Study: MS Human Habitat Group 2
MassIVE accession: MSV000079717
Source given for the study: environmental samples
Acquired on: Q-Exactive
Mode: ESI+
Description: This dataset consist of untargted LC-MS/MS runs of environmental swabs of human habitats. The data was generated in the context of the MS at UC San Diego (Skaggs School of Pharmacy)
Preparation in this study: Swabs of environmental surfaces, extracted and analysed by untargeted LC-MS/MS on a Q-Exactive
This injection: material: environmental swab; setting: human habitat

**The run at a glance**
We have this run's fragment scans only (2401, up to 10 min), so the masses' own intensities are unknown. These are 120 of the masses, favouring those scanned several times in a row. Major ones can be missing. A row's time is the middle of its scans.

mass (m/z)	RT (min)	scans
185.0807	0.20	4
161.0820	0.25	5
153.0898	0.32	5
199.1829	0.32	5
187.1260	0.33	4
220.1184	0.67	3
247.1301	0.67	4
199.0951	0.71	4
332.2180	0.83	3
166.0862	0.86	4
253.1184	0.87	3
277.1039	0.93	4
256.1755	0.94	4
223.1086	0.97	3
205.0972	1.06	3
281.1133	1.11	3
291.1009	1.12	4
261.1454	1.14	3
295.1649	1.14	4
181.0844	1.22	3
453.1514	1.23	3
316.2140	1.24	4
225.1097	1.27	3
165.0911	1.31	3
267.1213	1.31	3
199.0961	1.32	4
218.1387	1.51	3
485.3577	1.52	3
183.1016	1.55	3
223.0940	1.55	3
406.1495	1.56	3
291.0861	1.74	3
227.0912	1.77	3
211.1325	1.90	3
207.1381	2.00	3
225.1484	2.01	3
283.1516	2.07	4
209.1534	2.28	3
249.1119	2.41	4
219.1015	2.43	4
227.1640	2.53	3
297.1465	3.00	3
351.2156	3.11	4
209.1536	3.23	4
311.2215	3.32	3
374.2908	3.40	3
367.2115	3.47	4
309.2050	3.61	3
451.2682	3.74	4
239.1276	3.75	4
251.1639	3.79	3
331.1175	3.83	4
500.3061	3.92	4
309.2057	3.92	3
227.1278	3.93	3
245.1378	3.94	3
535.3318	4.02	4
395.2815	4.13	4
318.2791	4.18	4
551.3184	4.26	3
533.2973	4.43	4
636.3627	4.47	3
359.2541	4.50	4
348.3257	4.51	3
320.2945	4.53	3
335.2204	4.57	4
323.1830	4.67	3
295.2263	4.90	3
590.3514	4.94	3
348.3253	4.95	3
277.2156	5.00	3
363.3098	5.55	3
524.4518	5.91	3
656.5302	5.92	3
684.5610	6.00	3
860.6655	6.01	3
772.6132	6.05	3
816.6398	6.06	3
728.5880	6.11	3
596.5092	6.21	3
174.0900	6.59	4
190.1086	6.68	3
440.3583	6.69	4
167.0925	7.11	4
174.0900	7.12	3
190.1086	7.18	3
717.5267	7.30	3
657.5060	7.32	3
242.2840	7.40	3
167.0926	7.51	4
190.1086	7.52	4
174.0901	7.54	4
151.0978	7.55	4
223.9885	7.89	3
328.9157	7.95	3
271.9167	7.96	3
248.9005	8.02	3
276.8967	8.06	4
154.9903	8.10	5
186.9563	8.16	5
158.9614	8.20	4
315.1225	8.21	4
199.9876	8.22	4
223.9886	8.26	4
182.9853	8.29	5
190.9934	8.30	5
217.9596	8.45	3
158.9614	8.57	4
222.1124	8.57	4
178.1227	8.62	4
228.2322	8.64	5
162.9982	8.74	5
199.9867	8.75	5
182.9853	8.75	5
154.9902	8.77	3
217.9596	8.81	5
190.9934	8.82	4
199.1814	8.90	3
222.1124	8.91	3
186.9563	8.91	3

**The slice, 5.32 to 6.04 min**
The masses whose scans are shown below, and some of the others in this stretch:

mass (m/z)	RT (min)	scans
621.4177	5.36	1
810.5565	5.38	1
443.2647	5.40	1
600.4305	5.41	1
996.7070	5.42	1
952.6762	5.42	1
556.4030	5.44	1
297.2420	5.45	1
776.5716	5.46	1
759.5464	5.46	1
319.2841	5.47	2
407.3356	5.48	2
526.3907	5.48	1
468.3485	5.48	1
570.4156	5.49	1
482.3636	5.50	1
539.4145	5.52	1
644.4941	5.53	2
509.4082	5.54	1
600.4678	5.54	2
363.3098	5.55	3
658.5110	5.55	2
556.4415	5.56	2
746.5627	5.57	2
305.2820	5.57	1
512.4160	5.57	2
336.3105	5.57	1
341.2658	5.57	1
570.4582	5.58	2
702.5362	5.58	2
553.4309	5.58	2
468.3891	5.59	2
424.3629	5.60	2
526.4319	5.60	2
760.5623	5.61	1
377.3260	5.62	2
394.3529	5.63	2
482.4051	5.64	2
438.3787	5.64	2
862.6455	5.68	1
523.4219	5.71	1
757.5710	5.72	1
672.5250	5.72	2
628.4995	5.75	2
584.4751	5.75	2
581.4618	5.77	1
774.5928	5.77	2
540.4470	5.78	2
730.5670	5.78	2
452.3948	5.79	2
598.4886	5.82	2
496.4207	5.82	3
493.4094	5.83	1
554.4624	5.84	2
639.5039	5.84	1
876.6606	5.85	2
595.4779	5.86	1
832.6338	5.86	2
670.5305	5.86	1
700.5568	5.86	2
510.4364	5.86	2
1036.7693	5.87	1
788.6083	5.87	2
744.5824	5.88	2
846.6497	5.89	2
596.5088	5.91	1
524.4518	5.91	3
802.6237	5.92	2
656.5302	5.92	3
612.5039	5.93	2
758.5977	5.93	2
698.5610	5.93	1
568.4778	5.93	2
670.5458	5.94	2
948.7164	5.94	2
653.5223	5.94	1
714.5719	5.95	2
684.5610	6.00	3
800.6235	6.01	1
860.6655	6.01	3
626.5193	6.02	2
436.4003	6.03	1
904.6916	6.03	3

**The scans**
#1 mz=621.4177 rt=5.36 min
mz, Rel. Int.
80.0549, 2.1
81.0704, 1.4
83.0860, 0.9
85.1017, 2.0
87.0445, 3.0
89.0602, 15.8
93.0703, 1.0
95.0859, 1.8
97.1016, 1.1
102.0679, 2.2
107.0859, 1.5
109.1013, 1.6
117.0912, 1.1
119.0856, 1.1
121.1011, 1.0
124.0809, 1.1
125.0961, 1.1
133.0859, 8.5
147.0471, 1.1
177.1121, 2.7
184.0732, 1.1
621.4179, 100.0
Fragments with one fitting formula: 125.0961 C8H13O+, 121.1011 C9H13+, 119.0856 C9H11+, 117.0912 C6H13O2+, 109.1013 C8H13+, 107.0859 C8H11+, 97.1016 C7H13+, 95.0859 C7H11+, 93.0703 C7H9+, 89.0602 C4H9O2+, 87.0445 C4H7O2+, 85.1017 C6H13+, 83.0860 C6H11+, 81.0704 C6H9+. Commonly read as 89.0602 (polyethylene glycol unit), though other structures fit. Candidate ion formulas, none certain: C30H62NaO11+ 0.15; C32H61O11+ 0.12. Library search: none.

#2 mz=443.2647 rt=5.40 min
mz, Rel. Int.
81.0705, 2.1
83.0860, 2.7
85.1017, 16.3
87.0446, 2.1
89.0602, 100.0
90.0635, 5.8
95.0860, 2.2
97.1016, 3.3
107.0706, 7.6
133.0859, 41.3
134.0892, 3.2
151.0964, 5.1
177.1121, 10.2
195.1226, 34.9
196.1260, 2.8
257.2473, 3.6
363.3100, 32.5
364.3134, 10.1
Likely CCCCCCCCCCCCOCCOCCOCCOCCOS(=O)(=O)O or a close isomer (C20H42O8S, [M+H]+). Likely class: Organic sulfuric acids and derivatives.
Fragment ions: 363.3100: C20H43O5+; 195.1226: C8H19O5+; 177.1121: C8H17O4+; 151.0964: C6H15O4+; 133.0859: C6H13O3+; 107.0706: C4H11O3+; 89.0602: C4H9O2+; 85.1017: C6H13+

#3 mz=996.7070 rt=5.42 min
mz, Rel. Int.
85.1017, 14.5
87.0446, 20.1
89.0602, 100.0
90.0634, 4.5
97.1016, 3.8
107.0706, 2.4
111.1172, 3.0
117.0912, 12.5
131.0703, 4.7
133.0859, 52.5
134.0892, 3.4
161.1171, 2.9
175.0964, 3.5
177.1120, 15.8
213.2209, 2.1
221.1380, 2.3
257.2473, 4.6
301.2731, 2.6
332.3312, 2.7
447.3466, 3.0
Likely formula C48H98O19 ([M+NH4]+, ion C48H102NO19+).
Fragment ions: 257.2473: C16H33O2+; 177.1120: C8H17O4+; 133.0859: C6H13O3+; 131.0703: C6H11O3+; 117.0912: C6H13O2+; 89.0602: C4H9O2+; 87.0446: C4H7O2+; 85.1017: C6H13+

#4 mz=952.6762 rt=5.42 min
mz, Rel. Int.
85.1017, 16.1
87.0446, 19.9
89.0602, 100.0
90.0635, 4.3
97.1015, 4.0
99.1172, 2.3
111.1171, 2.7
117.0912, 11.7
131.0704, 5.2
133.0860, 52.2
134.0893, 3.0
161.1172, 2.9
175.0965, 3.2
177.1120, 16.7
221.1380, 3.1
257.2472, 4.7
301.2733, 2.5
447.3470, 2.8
[M+NH4]+ of C46H94O18; a weak lead is CCCCCCCCCCCCOCCOCCOCCOCCOCCOCCOCCOCCOCCOCCOCCOCCOCCOCCOCCOCCOCCO or something close to it. Likely class: Organooxygen compounds.
Fragment ions: 257.2472: C16H33O2+; 177.1120: C8H17O4+; 133.0860: C6H13O3+; 131.0704: C6H11O3+; 117.0912: C6H13O2+; 89.0602: C4H9O2+; 87.0446: C4H7O2+; 85.1017: C6H13+

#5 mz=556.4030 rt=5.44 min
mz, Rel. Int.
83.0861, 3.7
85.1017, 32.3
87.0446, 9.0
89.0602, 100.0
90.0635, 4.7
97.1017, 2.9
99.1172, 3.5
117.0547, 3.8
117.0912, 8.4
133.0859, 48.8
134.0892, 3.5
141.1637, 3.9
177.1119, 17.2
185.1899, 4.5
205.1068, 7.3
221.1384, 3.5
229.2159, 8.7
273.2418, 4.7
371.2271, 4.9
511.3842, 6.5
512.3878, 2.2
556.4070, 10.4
Fragments with one fitting formula: 117.0912 C6H13O2+, 89.0602 C4H9O2+, 87.0446 C4H7O2+, 85.1017 C6H13+. Commonly read as 89.0602 (polyethylene glycol unit), though other structures fit. Formula: undetermined. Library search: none.

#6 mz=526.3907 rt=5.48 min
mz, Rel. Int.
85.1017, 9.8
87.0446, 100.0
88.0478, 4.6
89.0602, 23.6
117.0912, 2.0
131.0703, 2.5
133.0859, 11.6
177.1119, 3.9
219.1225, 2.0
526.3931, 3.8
Fragments with one fitting formula: 89.0602 C4H9O2+, 87.0446 C4H7O2+, 85.1017 C6H13+. Commonly read as 89.0602 (polyethylene glycol unit), though other structures fit. Formula: undetermined. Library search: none.

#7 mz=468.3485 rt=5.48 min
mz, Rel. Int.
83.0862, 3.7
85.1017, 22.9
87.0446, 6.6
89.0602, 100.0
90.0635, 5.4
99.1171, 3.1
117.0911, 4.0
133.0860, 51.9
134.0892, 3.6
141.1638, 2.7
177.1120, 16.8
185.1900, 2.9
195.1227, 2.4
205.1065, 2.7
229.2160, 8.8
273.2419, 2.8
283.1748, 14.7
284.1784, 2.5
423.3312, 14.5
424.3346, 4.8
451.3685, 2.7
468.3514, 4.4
Fragments with one fitting formula: 133.0860 C6H13O3+, 89.0602 C4H9O2+, 87.0446 C4H7O2+, 85.1017 C6H13+. Commonly read as 133.0860 (polyethylene glycol unit), 89.0602 (polyethylene glycol unit), though other structures fit. Formula: undetermined. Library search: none.

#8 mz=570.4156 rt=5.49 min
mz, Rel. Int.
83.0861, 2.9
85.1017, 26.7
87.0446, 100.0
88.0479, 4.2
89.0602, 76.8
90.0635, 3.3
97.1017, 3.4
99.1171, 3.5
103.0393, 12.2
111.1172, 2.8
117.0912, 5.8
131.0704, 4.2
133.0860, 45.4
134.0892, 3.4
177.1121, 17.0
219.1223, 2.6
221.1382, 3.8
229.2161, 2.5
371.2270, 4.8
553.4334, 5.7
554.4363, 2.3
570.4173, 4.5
Fragments with one fitting formula: 133.0860 C6H13O3+, 117.0912 C6H13O2+, 103.0393 C4H7O3+, 89.0602 C4H9O2+, 87.0446 C4H7O2+, 85.1017 C6H13+. Commonly read as 133.0860 (polyethylene glycol unit), 89.0602 (polyethylene glycol unit), though other structures fit. Formula: undetermined. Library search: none.

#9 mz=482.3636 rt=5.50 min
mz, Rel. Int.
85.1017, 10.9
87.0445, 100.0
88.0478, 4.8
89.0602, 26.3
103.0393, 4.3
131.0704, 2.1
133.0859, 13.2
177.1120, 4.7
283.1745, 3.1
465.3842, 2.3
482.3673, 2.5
Fragments with one fitting formula: 89.0602 C4H9O2+, 87.0445 C4H7O2+, 85.1017 C6H13+. Commonly read as 89.0602 (polyethylene glycol unit), though other structures fit. Formula: undetermined. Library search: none.

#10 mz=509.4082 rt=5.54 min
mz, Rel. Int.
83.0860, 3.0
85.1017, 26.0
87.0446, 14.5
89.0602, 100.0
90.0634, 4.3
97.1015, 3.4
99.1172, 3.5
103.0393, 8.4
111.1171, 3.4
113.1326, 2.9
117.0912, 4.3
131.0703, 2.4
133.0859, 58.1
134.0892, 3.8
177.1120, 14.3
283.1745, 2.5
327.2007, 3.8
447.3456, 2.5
Fragments with one fitting formula: 103.0393 C4H7O3+, 89.0602 C4H9O2+, 87.0446 C4H7O2+, 85.1017 C6H13+. Commonly read as 89.0602 (polyethylene glycol unit), though other structures fit. Formula: undetermined. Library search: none.

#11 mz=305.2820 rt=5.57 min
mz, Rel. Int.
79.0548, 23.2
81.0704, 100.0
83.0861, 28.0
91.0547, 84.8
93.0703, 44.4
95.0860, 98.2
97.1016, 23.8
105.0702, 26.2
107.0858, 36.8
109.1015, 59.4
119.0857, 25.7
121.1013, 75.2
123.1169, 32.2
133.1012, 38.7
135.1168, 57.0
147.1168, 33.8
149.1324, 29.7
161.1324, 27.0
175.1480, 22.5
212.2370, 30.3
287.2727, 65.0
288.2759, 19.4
Mass differences fit H2O to 287.2727. Fragments with one fitting formula: 161.1324 C12H17+, 149.1324 C11H17+, 147.1168 C11H15+, 135.1168 C10H15+, 133.1012 C10H13+, 123.1169 C9H15+, 105.0702 C8H9+, 97.1016 C7H13+, 95.0860 C7H11+, 93.0703 C7H9+, 91.0547 C7H7+, 83.0861 C6H11+, 81.0704 C6H9+, 79.0548 C6H7+. Commonly read as 91.0547 (benzyl or tropylium), though other structures fit. Candidate ion formulas, none certain: C19H38NaO+ 0.10. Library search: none.

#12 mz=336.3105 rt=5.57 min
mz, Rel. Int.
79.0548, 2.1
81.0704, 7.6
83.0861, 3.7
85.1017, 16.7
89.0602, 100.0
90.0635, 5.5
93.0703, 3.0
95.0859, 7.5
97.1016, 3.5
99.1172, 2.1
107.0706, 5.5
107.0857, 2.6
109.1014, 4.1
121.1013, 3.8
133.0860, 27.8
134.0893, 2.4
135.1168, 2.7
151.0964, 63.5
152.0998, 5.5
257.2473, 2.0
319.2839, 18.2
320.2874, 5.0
Likely Triethylene Glycol Monododecyl Ether, CCCCCCCCCCCCOCCOCCOCCO or a close isomer (C18H38O4, [M+NH4]+).
Fragment ions: 319.2839: C18H39O4+; 151.0964: C6H15O4+; 109.1014: C8H13+; 107.0706: C4H11O3+; 95.0859: C7H11+; 85.1017: C6H13+; 81.0704: C6H9+

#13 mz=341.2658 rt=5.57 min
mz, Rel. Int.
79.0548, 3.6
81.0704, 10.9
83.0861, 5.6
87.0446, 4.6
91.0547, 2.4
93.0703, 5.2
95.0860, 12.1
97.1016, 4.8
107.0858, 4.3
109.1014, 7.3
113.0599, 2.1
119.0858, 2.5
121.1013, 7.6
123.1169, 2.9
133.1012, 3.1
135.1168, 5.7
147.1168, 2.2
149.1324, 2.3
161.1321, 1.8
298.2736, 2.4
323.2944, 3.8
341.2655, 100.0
Comes out with scan 12, and together they fit one molecule, C18H38O4, as [M+NH4]+ there and [M+Na]+ here. [M+Na]+ of C18H38O4; a weak lead is Triethylene Glycol Monododecyl Ether, CCCCCCCCCCCCOCCOCCOCCO or something close to it. This ion alone may not settle the call.
Fragment ions: 341.2655: C18H38NaO4+ precursor; 161.1321: C12H17+; 149.1324: C11H17+; 147.1168: C11H15+; 135.1168: C10H15+; 133.1012: C10H13+; 123.1169: C9H15+; 121.1013: C9H13+; 119.0858: C9H11+; 113.0599: C6H9O2+; 109.1014: C8H13+; 107.0858: C8H11+; 97.1016: C7H13+; 95.0860: C7H11+; 93.0703: C7H9+; 91.0547: C7H7+; 87.0446: C4H7O2+; 83.0861: C6H11+; 81.0704: C6H9+; 79.0548: C6H7+

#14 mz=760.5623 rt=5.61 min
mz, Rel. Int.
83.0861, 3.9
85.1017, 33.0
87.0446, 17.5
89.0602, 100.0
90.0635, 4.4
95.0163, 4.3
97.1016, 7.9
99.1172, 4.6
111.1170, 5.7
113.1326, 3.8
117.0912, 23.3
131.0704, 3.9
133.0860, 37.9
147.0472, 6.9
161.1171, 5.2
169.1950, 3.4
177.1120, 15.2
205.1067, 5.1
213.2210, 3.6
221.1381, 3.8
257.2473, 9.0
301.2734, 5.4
Fragments with one fitting formula: 133.0860 C6H13O3+, 117.0912 C6H13O2+, 111.1170 C8H15+, 97.1016 C7H13+, 89.0602 C4H9O2+, 87.0446 C4H7O2+, 85.1017 C6H13+. Commonly read as 133.0860 (polyethylene glycol unit), 89.0602 (polyethylene glycol unit), though other structures fit. Formula: undetermined. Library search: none.

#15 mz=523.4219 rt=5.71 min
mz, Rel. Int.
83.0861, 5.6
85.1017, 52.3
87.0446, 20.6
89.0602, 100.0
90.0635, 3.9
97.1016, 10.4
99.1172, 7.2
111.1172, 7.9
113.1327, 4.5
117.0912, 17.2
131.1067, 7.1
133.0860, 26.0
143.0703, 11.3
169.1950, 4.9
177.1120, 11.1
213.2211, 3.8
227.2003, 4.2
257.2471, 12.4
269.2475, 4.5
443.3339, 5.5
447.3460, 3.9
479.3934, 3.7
[M+H]+ of C28H58O8; a weak lead is CCCCCCCCCCCCCCOCCOCCOCCOCCOCCOCCOCCO or something close to it.
Possible structures for C28H58O8 [M+H]+ (probability): CCCCCCCCCCCCCCOCCOCCOCCOCCOCCOCCOCCO, p=7%; CCCCCCCCCCCCOCC(C)OCC(C)OCCOCCOCCOCCOCCO, p=5%; none of these, p=88%
Fragment ions: 269.2475: C17H33O2+; 257.2471: C16H33O2+; 227.2003: C14H27O2+; 169.1950: C12H25+; 143.0703: C7H11O3+; 131.1067: C7H15O2+; 117.0912: C6H13O2+; 113.1327: C8H17+; 111.1172: C8H15+; 99.1172: C7H15+; 97.1016: C7H13+; 87.0446: C4H7O2+; 85.1017: C6H13+; 83.0861: C6H11+

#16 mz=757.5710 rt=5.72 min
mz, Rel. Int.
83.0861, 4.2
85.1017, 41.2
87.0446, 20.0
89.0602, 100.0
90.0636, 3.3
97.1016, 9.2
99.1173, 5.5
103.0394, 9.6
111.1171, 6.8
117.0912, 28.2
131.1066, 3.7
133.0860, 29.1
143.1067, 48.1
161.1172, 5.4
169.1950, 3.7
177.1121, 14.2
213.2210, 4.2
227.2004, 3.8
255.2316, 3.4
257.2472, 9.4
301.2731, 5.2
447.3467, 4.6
Likely formula C39H80O13 ([M+H]+, ion C39H81O13+). Likely class: Organooxygen compounds.
Possible structures for C39H80O13 [M+H]+ (probability): CCCCCCCCCCCCCCCOCCOCCOCCOCCOCCOCCOCCOCCOCCOCCOCCOCCO, p=18%; CCCCCCCCCCCCOCCOCCOCCOCCOCCOCCOCCOCCOCCOCCOCCOCCOC(C)C, p=6%; CCCCCCCCCCCCCOCC(C)OCC(C)OCCOCCOCCOCCOCCOCCOCCOCCOCCOCCO (in silico), p=3%; none of these, p=73%
Fragment ions: 301.2731: C18H37O3+; 257.2472: C16H33O2+; 213.2210: C14H29O+; 177.1121: C8H17O4+; 161.1172: C8H17O3+; 143.1067: C8H15O2+; 133.0860: C6H13O3+; 117.0912: C6H13O2+; 111.1171: C8H15+; 103.0394: C4H7O3+; 99.1173: C7H15+; 97.1016: C7H13+; 89.0602: C4H9O2+; 87.0446: C4H7O2+; 85.1017: C6H13+; 83.0861: C6H11+

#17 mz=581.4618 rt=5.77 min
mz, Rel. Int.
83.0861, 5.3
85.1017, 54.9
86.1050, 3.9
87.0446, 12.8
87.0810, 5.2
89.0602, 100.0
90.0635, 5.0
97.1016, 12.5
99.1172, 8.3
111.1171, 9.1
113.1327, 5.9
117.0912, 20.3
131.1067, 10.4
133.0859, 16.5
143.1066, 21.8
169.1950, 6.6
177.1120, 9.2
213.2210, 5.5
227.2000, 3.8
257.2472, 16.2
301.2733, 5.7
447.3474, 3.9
Likely formula C31H64O9 ([M+H]+, ion C31H65O9+). Likely class: Organooxygen compounds.
Fragment ions: 301.2733: C18H37O3+; 257.2472: C16H33O2+; 213.2210: C14H29O+; 169.1950: C12H25+; 143.1066: C8H15O2+; 131.1067: C7H15O2+; 117.0912: C6H13O2+; 113.1327: C8H17+; 111.1171: C8H15+; 99.1172: C7H15+; 97.1016: C7H13+; 87.0810: C5H11O+; 87.0446: C4H7O2+; 85.1017: C6H13+; 83.0861: C6H11+

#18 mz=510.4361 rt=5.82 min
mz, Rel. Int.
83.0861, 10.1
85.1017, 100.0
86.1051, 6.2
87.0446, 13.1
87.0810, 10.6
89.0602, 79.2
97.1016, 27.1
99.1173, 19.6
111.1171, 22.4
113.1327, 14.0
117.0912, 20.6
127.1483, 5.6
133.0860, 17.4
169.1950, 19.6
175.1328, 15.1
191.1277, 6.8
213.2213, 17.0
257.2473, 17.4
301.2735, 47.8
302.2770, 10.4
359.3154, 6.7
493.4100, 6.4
[M+NH4]+ of C27H56O7; a weak lead is CCCCCCCCCCCCCCCOCCOCCOCCOCCOCCOCCO or something close to it. Likely class: Organooxygen compounds.
Fragment ions: 493.4100: C27H57O7+; 257.2473: C16H33O2+; 213.2213: C14H29O+; 191.1277: C9H19O4+; 175.1328: C9H19O3+; 169.1950: C12H25+; 127.1483: C9H19+; 117.0912: C6H13O2+; 113.1327: C8H17+; 111.1171: C8H15+; 99.1173: C7H15+; 97.1016: C7H13+; 87.0810: C5H11O+; 87.0446: C4H7O2+; 85.1017: C6H13+; 83.0861: C6H11+

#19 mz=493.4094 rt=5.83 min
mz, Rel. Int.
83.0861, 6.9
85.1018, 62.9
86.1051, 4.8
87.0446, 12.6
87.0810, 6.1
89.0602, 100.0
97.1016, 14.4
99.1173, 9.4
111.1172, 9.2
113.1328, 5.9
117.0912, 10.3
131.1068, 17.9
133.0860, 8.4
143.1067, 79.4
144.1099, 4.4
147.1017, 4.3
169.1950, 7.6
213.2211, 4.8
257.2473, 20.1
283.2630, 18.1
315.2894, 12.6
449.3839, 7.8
Comes out with scan 18, and together they fit one molecule, C27H56O7, as [M+NH4]+ there and [M+H]+ here. So this ion is probably C27H57O7+.
Fragment ions: 449.3839: C25H53O6+; 315.2894: C19H39O3+; 257.2473: C16H33O2+; 213.2211: C14H29O+; 169.1950: C12H25+; 147.1017: C7H15O3+; 143.1067: C8H15O2+; 131.1068: C7H15O2+; 117.0912: C6H13O2+; 113.1328: C8H17+; 111.1172: C8H15+; 99.1173: C7H15+; 97.1016: C7H13+; 87.0810: C5H11O+; 87.0446: C4H7O2+; 85.1018: C6H13+; 83.0861: C6H11+

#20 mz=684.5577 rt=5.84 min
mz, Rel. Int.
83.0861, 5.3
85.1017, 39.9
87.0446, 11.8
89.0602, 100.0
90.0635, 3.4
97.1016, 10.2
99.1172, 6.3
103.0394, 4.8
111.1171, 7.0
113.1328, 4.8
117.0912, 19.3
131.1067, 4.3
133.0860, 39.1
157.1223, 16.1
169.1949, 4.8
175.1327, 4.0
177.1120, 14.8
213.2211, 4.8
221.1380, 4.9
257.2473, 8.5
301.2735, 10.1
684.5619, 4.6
Likely formula C36H74O10 ([M+NH4]+, ion C36H78NO10+).
Possible structures for C36H74O10 [M+NH4]+ (probability): CCCCCCCCCCCCCCCCCCOCCOCCOCCOCCOCCOCCOCCOCCOCCO, p=44%; none of these, p=56%
Fragment ions: 684.5619: C36H78NO10+ precursor; 301.2735: C18H37O3+; 257.2473: C16H33O2+; 213.2211: C14H29O+; 169.1949: C12H25+; 157.1223: C9H17O2+; 131.1067: C7H15O2+; 117.0912: C6H13O2+; 113.1328: C8H17+; 111.1171: C8H15+; 103.0394: C4H7O3+; 99.1172: C7H15+; 97.1016: C7H13+; 87.0446: C4H7O2+; 85.1017: C6H13+; 83.0861: C6H11+

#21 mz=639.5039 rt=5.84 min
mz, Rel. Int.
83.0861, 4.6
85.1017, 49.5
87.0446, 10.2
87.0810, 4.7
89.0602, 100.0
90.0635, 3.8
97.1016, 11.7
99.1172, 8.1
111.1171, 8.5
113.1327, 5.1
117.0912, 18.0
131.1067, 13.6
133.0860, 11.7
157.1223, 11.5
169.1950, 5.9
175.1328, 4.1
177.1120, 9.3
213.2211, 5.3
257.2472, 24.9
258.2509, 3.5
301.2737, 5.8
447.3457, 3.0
[M+H]+ of C34H70O10; a weak lead is CCCCCCCCCCCCCCCCOCCOCCOCCOCCOCCOCCOCCOCCOCCO or something close to it. Likely class: Organooxygen compounds.
Fragment ions: 301.2737: C18H37O3+; 257.2472: C16H33O2+; 213.2211: C14H29O+; 175.1328: C9H19O3+; 169.1950: C12H25+; 157.1223: C9H17O2+; 131.1067: C7H15O2+; 117.0912: C6H13O2+; 113.1327: C8H17+; 111.1171: C8H15+; 99.1172: C7H15+; 97.1016: C7H13+; 87.0810: C5H11O+; 87.0446: C4H7O2+; 85.1017: C6H13+; 83.0861: C6H11+

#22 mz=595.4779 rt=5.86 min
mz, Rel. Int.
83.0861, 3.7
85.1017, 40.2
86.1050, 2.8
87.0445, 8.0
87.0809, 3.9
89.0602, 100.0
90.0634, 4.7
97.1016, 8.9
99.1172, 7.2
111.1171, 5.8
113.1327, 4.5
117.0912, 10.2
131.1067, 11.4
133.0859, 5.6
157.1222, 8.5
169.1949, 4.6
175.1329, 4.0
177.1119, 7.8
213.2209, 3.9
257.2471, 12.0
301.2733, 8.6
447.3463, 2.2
Ion formula probably C32H67O9+.
Fragment ions: 301.2733: C18H37O3+; 257.2471: C16H33O2+; 169.1949: C12H25+; 157.1222: C9H17O2+; 131.1067: C7H15O2+; 117.0912: C6H13O2+; 113.1327: C8H17+; 111.1171: C8H15+; 99.1172: C7H15+; 97.1016: C7H13+; 87.0445: C4H7O2+; 85.1017: C6H13+

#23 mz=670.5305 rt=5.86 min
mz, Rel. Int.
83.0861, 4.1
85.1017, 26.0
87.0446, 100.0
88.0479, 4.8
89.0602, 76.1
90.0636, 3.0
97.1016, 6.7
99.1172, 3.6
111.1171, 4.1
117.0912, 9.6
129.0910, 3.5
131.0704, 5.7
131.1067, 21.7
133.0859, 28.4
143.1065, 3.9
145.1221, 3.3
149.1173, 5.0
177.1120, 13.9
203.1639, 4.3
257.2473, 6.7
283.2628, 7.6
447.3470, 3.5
Fragments with one fitting formula: 131.1067 C7H15O2+, 131.0704 C6H11O3+, 117.0912 C6H13O2+, 97.1016 C7H13+, 89.0602 C4H9O2+, 87.0446 C4H7O2+, 85.1017 C6H13+. Commonly read as 89.0602 (polyethylene glycol unit), though other structures fit. Formula: undetermined. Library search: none.

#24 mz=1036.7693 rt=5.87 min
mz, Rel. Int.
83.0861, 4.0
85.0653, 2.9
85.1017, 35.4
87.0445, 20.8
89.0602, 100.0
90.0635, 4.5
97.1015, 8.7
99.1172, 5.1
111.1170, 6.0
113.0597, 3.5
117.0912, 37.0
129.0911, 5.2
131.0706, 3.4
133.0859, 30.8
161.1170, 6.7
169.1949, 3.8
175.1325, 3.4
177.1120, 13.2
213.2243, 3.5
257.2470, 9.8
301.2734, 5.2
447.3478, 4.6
Likely formula C52H106O18 ([M+NH4]+, ion C52H110NO18+).
Possible structures for C52H106O18 [M+NH4]+ (probability): CCCCCCCCCCCCCCCCCCOCCOCCOCCOCCOCCOCCOCCOCCOCCOCCOCCOCCOCCOCCOCCOCCOCCO, p=48%; none of these, p=52%
Fragment ions: 447.3478: C28H47O4+; 301.2734: C18H37O3+; 257.2470: C16H33O2+; 177.1120: C8H17O4+; 161.1170: C8H17O3+; 133.0859: C6H13O3+; 129.0911: C7H13O2+; 117.0912: C6H13O2+; 111.1170: C8H15+; 99.1172: C7H15+; 97.1015: C7H13+; 89.0602: C4H9O2+; 87.0445: C4H7O2+; 85.1017: C6H13+

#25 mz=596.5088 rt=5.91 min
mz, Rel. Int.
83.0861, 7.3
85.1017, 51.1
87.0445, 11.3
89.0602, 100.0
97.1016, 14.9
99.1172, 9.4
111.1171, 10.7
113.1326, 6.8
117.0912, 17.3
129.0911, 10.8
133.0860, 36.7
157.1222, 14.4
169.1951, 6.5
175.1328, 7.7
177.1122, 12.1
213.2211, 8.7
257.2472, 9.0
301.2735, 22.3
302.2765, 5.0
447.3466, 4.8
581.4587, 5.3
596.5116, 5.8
Likely formula C32H66O8 ([M+NH4]+, ion C32H70NO8+). Likely class: Organooxygen compounds.
Possible structures for C32H66O8 [M+NH4]+ (probability): CCCCCCCCCCCCCCOCC(C)OCC(C)OCC(C)OCC(C)OCCOCCOCCO, p=27%; CCCCCCCCCCCCCOCC(C)OCC(C)OCC(C)OCC(C)OCC(C)OCCOCCO, p=9%; CCCCCCCCCCCCCCCOCC(C)OCC(C)OCC(C)OCCOCCOCCOCCO, p=6%; CCCCCCCCCCCCCCCCCCOCCOCCOCCOCCOCCOCCOCCO, p=3%; none of these, p=55%
Fragment ions: 596.5116: C32H70NO8+ precursor; 301.2735: C18H37O3+; 257.2472: C16H33O2+; 213.2211: C14H29O+; 175.1328: C9H19O3+; 169.1951: C12H25+; 157.1222: C9H17O2+; 129.0911: C7H13O2+; 117.0912: C6H13O2+; 113.1326: C8H17+; 111.1171: C8H15+; 99.1172: C7H15+; 97.1016: C7H13+; 87.0445: C4H7O2+; 85.1017: C6H13+; 83.0861: C6H11+

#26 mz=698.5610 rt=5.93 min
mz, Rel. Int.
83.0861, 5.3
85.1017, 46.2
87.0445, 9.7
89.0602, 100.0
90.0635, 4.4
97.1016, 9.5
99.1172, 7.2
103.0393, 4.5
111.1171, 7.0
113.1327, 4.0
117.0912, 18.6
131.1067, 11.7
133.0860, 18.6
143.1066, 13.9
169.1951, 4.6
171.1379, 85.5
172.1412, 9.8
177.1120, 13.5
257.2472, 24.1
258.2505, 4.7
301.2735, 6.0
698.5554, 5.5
Fragments with one fitting formula: 133.0860 C6H13O3+, 131.1067 C7H15O2+, 117.0912 C6H13O2+, 111.1171 C8H15+, 99.1172 C7H15+, 97.1016 C7H13+, 89.0602 C4H9O2+, 87.0445 C4H7O2+, 85.1017 C6H13+, 83.0861 C6H11+. Commonly read as 133.0860 (polyethylene glycol unit), 89.0602 (polyethylene glycol unit), though other structures fit. Formula: undetermined. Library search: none.

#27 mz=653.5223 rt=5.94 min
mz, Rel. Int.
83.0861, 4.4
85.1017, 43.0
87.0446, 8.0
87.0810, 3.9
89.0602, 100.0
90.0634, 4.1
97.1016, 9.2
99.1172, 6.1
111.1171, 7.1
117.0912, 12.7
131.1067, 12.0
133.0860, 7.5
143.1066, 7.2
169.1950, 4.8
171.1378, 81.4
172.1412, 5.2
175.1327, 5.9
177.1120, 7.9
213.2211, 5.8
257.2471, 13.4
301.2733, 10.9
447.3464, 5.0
Ion formula probably C35H73O10+. Likely class: Organooxygen compounds.
Fragment ions: 301.2733: C18H37O3+; 257.2471: C16H33O2+; 213.2211: C14H29O+; 175.1327: C9H19O3+; 171.1378: C10H19O2+; 169.1950: C12H25+; 143.1066: C8H15O2+; 131.1067: C7H15O2+; 117.0912: C6H13O2+; 111.1171: C8H15+; 99.1172: C7H15+; 97.1016: C7H13+; 87.0446: C4H7O2+; 85.1017: C6H13+; 83.0861: C6H11+

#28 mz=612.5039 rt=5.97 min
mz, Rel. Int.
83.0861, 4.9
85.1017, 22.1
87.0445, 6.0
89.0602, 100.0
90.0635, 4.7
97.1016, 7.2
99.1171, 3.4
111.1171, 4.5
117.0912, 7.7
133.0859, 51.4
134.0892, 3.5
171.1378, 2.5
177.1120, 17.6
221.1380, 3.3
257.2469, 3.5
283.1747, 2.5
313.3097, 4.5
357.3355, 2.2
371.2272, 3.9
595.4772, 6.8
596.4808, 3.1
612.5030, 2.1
[M+NH4]+ of C32H66O9; a weak lead is CCCCCCCCCCCCCCCCOCCOCCOCCOCCOCCOCCOCCOCCO or something close to it. Likely class: Organooxygen compounds.
Fragment ions: 612.5030: C32H70NO9+ precursor; 595.4772: C32H67O9+; 313.3097: C20H41O2+; 117.0912: C6H13O2+; 111.1171: C8H15+; 97.1016: C7H13+; 87.0445: C4H7O2+; 85.1017: C6H13+; 83.0861: C6H11+

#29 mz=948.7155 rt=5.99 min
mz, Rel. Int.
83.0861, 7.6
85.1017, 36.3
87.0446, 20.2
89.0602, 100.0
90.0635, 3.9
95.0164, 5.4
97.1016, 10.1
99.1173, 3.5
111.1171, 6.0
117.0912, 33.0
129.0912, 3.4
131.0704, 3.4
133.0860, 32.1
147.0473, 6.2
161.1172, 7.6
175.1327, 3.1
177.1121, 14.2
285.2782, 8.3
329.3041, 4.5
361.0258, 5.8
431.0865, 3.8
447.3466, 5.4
Likely formula C48H98O16 ([M+NH4]+, ion C48H102NO16+).
Possible structures for C48H98O16 [M+NH4]+ (probability): CCCCCCCCCCCCCCCCCCOCCOCCOCCOCCOCCOCCOCCOCCOCCOCCOCCOCCOCCOCCOCCO, p=48%; none of these, p=52%
Fragment ions: 447.3466: C28H47O4+; 329.3041: C20H41O3+; 285.2782: C18H37O2+; 177.1121: C8H17O4+; 161.1172: C8H17O3+; 133.0860: C6H13O3+; 117.0912: C6H13O2+; 111.1171: C8H15+; 97.1016: C7H13+; 89.0602: C4H9O2+; 87.0446: C4H7O2+; 85.1017: C6H13+; 83.0861: C6H11+

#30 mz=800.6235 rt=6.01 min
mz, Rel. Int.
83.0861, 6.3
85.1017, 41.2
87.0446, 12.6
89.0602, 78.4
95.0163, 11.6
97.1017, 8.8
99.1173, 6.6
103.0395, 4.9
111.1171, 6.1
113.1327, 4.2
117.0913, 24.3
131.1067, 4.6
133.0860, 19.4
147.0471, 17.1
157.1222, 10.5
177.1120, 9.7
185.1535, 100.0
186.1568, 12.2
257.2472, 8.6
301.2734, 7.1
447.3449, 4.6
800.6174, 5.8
Fragments with one fitting formula: 133.0860 C6H13O3+, 117.0913 C6H13O2+, 111.1171 C8H15+, 99.1173 C7H15+, 97.1017 C7H13+, 89.0602 C4H9O2+, 87.0446 C4H7O2+, 85.1017 C6H13+, 83.0861 C6H11+. Commonly read as 133.0860 (polyethylene glycol unit), 89.0602 (polyethylene glycol unit), though other structures fit. Formula: undetermined. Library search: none.

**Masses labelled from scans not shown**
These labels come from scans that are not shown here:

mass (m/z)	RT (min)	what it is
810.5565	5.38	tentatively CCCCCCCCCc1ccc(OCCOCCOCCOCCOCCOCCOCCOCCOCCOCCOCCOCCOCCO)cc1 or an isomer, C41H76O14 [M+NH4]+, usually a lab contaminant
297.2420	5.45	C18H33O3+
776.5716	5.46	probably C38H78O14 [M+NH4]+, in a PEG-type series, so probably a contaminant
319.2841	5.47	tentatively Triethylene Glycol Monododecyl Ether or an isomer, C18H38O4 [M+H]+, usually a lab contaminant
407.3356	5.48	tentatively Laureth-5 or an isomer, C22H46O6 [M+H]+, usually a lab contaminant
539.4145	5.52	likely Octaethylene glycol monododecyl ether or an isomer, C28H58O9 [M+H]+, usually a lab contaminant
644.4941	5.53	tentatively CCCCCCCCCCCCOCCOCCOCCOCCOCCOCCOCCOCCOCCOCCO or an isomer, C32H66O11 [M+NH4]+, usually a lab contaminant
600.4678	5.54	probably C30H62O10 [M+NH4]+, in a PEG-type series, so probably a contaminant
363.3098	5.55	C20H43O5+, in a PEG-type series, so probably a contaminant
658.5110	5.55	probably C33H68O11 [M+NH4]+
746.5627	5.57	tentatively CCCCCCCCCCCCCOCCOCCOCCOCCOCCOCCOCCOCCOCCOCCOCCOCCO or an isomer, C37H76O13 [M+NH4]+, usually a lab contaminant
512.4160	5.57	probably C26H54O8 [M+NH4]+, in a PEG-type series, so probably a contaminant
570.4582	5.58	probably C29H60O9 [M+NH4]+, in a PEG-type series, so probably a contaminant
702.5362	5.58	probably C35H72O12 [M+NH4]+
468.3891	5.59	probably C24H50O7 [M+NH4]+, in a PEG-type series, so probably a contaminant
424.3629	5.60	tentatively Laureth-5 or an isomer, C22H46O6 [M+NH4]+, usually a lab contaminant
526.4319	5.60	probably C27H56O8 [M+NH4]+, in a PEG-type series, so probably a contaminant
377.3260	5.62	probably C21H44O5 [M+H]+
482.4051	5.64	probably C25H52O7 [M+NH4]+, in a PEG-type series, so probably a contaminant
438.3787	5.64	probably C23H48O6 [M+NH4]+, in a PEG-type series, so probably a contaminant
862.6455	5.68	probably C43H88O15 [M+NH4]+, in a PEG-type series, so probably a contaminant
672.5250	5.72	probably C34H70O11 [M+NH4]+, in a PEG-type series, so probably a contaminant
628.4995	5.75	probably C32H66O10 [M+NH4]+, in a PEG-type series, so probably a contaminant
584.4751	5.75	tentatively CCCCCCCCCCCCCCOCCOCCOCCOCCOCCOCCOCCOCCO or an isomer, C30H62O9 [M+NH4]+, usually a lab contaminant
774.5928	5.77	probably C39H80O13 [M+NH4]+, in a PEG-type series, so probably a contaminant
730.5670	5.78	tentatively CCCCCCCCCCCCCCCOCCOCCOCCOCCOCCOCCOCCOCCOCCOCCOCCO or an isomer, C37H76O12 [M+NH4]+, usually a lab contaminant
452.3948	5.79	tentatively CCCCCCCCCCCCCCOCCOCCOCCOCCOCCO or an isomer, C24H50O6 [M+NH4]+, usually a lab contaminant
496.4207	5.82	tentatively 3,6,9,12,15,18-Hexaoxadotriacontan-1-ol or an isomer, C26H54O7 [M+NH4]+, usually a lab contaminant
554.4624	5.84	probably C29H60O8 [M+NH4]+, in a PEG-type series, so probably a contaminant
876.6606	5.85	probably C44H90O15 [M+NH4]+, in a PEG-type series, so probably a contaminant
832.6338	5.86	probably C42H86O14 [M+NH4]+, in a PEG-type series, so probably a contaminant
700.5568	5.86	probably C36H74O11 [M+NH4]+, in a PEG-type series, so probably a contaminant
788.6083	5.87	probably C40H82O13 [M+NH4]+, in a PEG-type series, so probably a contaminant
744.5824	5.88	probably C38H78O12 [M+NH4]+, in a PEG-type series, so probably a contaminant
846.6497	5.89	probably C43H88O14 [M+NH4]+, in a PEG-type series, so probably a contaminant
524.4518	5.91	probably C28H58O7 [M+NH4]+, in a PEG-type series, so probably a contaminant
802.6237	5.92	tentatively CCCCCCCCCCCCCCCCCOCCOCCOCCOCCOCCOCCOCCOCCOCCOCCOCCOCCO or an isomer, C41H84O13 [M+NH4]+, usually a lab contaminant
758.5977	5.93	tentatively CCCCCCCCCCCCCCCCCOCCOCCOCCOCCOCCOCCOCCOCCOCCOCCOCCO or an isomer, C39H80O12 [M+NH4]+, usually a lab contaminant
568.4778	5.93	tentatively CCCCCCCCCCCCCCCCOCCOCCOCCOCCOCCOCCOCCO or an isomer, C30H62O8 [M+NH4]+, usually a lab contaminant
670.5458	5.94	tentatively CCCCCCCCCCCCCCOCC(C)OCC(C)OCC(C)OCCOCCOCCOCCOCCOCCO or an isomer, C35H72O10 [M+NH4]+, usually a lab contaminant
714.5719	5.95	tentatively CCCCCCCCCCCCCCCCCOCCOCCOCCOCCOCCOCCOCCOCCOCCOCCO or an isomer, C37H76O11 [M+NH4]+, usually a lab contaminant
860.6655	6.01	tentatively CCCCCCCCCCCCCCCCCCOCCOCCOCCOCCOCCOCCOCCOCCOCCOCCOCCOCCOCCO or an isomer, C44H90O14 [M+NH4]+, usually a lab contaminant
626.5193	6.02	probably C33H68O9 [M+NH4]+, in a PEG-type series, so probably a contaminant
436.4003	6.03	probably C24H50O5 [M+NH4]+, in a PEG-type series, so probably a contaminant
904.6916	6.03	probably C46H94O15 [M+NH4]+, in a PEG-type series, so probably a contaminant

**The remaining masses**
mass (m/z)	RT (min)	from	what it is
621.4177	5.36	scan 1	no label
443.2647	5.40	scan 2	likely CCCCCCCCCCCCOCCOCCOCCOCCOS(=O)(=O)O or an isomer, C20H42O8S [M+H]+, usually a lab contaminant
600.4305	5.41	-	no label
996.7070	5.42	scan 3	probably C48H98O19 [M+NH4]+
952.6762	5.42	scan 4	tentatively CCCCCCCCCCCCOCCOCCOCCOCCOCCOCCOCCOCCOCCOCCOCCOCCOCCOCCOCCOCCOCCO or an isomer, C46H94O18 [M+NH4]+, usually a lab contaminant
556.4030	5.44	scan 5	no label
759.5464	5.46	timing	probably [M+H]+ of the molecule that gives 776.5716 (C38H78O14), in a PEG-type series, so probably a contaminant
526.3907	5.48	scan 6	no label
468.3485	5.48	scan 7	no label
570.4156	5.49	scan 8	no label
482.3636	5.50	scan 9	no label
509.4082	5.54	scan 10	no label
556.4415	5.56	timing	probably [M+NH4]+ of the molecule that gives 539.4145 (likely Octaethylene glycol monododecyl ether or an isomer), usually a lab contaminant
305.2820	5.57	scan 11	no label
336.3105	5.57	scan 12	likely Triethylene Glycol Monododecyl Ether or an isomer, C18H38O4 [M+NH4]+, usually a lab contaminant
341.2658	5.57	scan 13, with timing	probably [M+Na]+ of the molecule that gives 336.3105 (likely Triethylene Glycol Monododecyl Ether or an isomer), usually a lab contaminant
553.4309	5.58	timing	probably [M+H]+ of the molecule that gives 570.4582 (C29H60O9), in a PEG-type series, so probably a contaminant
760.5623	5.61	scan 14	no label
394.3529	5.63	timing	probably [M+NH4]+ of the molecule that gives 377.3260 (C21H44O5)
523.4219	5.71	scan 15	tentatively CCCCCCCCCCCCCCOCCOCCOCCOCCOCCOCCOCCO or an isomer, C28H58O8 [M+H]+, usually a lab contaminant
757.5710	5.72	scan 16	probably C39H80O13 [M+H]+
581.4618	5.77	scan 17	probably C31H64O9 [M+H]+
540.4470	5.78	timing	probably [M+NH4]+ of the molecule that gives 523.4219 (tentatively CCCCCCCCCCCCCCOCCOCCOCCOCCOCCOCCOCCO or an isomer), usually a lab contaminant
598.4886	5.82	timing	probably [M+NH4]+ of the molecule that gives 581.4618 (C31H64O9)
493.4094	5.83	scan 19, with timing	probably [M+H]+ of the molecule that gives 510.4364 (tentatively CCCCCCCCCCCCCCCOCCOCCOCCOCCOCCOCCO or an isomer), usually a lab contaminant
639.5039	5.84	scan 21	tentatively CCCCCCCCCCCCCCCCOCCOCCOCCOCCOCCOCCOCCOCCOCCO or an isomer, C34H70O10 [M+H]+, usually a lab contaminant
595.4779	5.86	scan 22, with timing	probably [M+H]+ of the molecule that gives 612.5039 (tentatively CCCCCCCCCCCCCCCCOCCOCCOCCOCCOCCOCCOCCOCCO or an isomer), usually a lab contaminant
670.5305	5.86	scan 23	no label
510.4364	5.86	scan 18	tentatively CCCCCCCCCCCCCCCOCCOCCOCCOCCOCCOCCO or an isomer, C27H56O7 [M+NH4]+, usually a lab contaminant
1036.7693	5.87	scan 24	probably C52H106O18 [M+NH4]+, in a PEG-type series, so probably a contaminant
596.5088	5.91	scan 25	probably C32H66O8 [M+NH4]+, in a PEG-type series, so probably a contaminant
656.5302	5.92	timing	probably [M+NH4]+ of the molecule that gives 639.5039 (tentatively CCCCCCCCCCCCCCCCOCCOCCOCCOCCOCCOCCOCCOCCOCCO or an isomer), usually a lab contaminant
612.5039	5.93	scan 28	tentatively CCCCCCCCCCCCCCCCOCCOCCOCCOCCOCCOCCOCCOCCO or an isomer, C32H66O9 [M+NH4]+, usually a lab contaminant
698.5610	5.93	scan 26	no label
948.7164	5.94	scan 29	probably C48H98O16 [M+NH4]+, in a PEG-type series, so probably a contaminant
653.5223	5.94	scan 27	tentatively C35H73O10+
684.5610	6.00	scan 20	probably C36H74O10 [M+NH4]+, in a PEG-type series, so probably a contaminant
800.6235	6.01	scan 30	no label

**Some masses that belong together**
- At 5.46 min, 2 masses probably come from one molecule, C38H78O14, in a PEG-type series, so probably a contaminant: 776.5716 [M+NH4]+ and 759.5464 [M+H]+.
- At 5.52 min, 2 masses probably come from one molecule, likely Octaethylene glycol monododecyl ether or an isomer (C28H58O9), usually a lab contaminant: 539.4145 [M+H]+ and 556.4415 [M+NH4]+.
- At 5.57 min, 2 masses probably come from one molecule, likely Triethylene Glycol Monododecyl Ether or an isomer (C18H38O4), usually a lab contaminant: 336.3105 [M+NH4]+ and 341.2658 [M+Na]+.
- At 5.58 min, 2 masses probably come from one molecule, C29H60O9, in a PEG-type series, so probably a contaminant: 570.4582 [M+NH4]+ and 553.4309 [M+H]+.
- At 5.62 min, 2 masses probably come from one molecule, C21H44O5: 377.3260 [M+H]+ and 394.3529 [M+NH4]+.
- At 5.71 min, 2 masses probably come from one molecule, tentatively CCCCCCCCCCCCCCOCCOCCOCCOCCOCCOCCOCCO or an isomer (C28H58O8), usually a lab contaminant: 523.4219 [M+H]+ and 540.4470 [M+NH4]+.
- At 5.77 min, 2 masses probably come from one molecule, C31H64O9: 581.4618 [M+H]+ and 598.4886 [M+NH4]+.
- At 5.84 min, 2 masses probably come from one molecule, tentatively CCCCCCCCCCCCCCCCOCCOCCOCCOCCOCCOCCOCCOCCOCCO or an isomer (C34H70O10), usually a lab contaminant: 639.5039 [M+H]+ and 656.5302 [M+NH4]+.
- At 5.86 min, 2 masses probably come from one molecule, tentatively CCCCCCCCCCCCCCCOCCOCCOCCOCCOCCOCCO or an isomer (C27H56O7), usually a lab contaminant: 510.4364 [M+NH4]+ and 493.4094 [M+H]+.
- At 5.93 min, 2 masses probably come from one molecule, tentatively CCCCCCCCCCCCCCCCOCCOCCOCCOCCOCCOCCOCCOCCO or an isomer (C32H66O9), usually a lab contaminant: 612.5039 [M+NH4]+ and 595.4779 [M+H]+.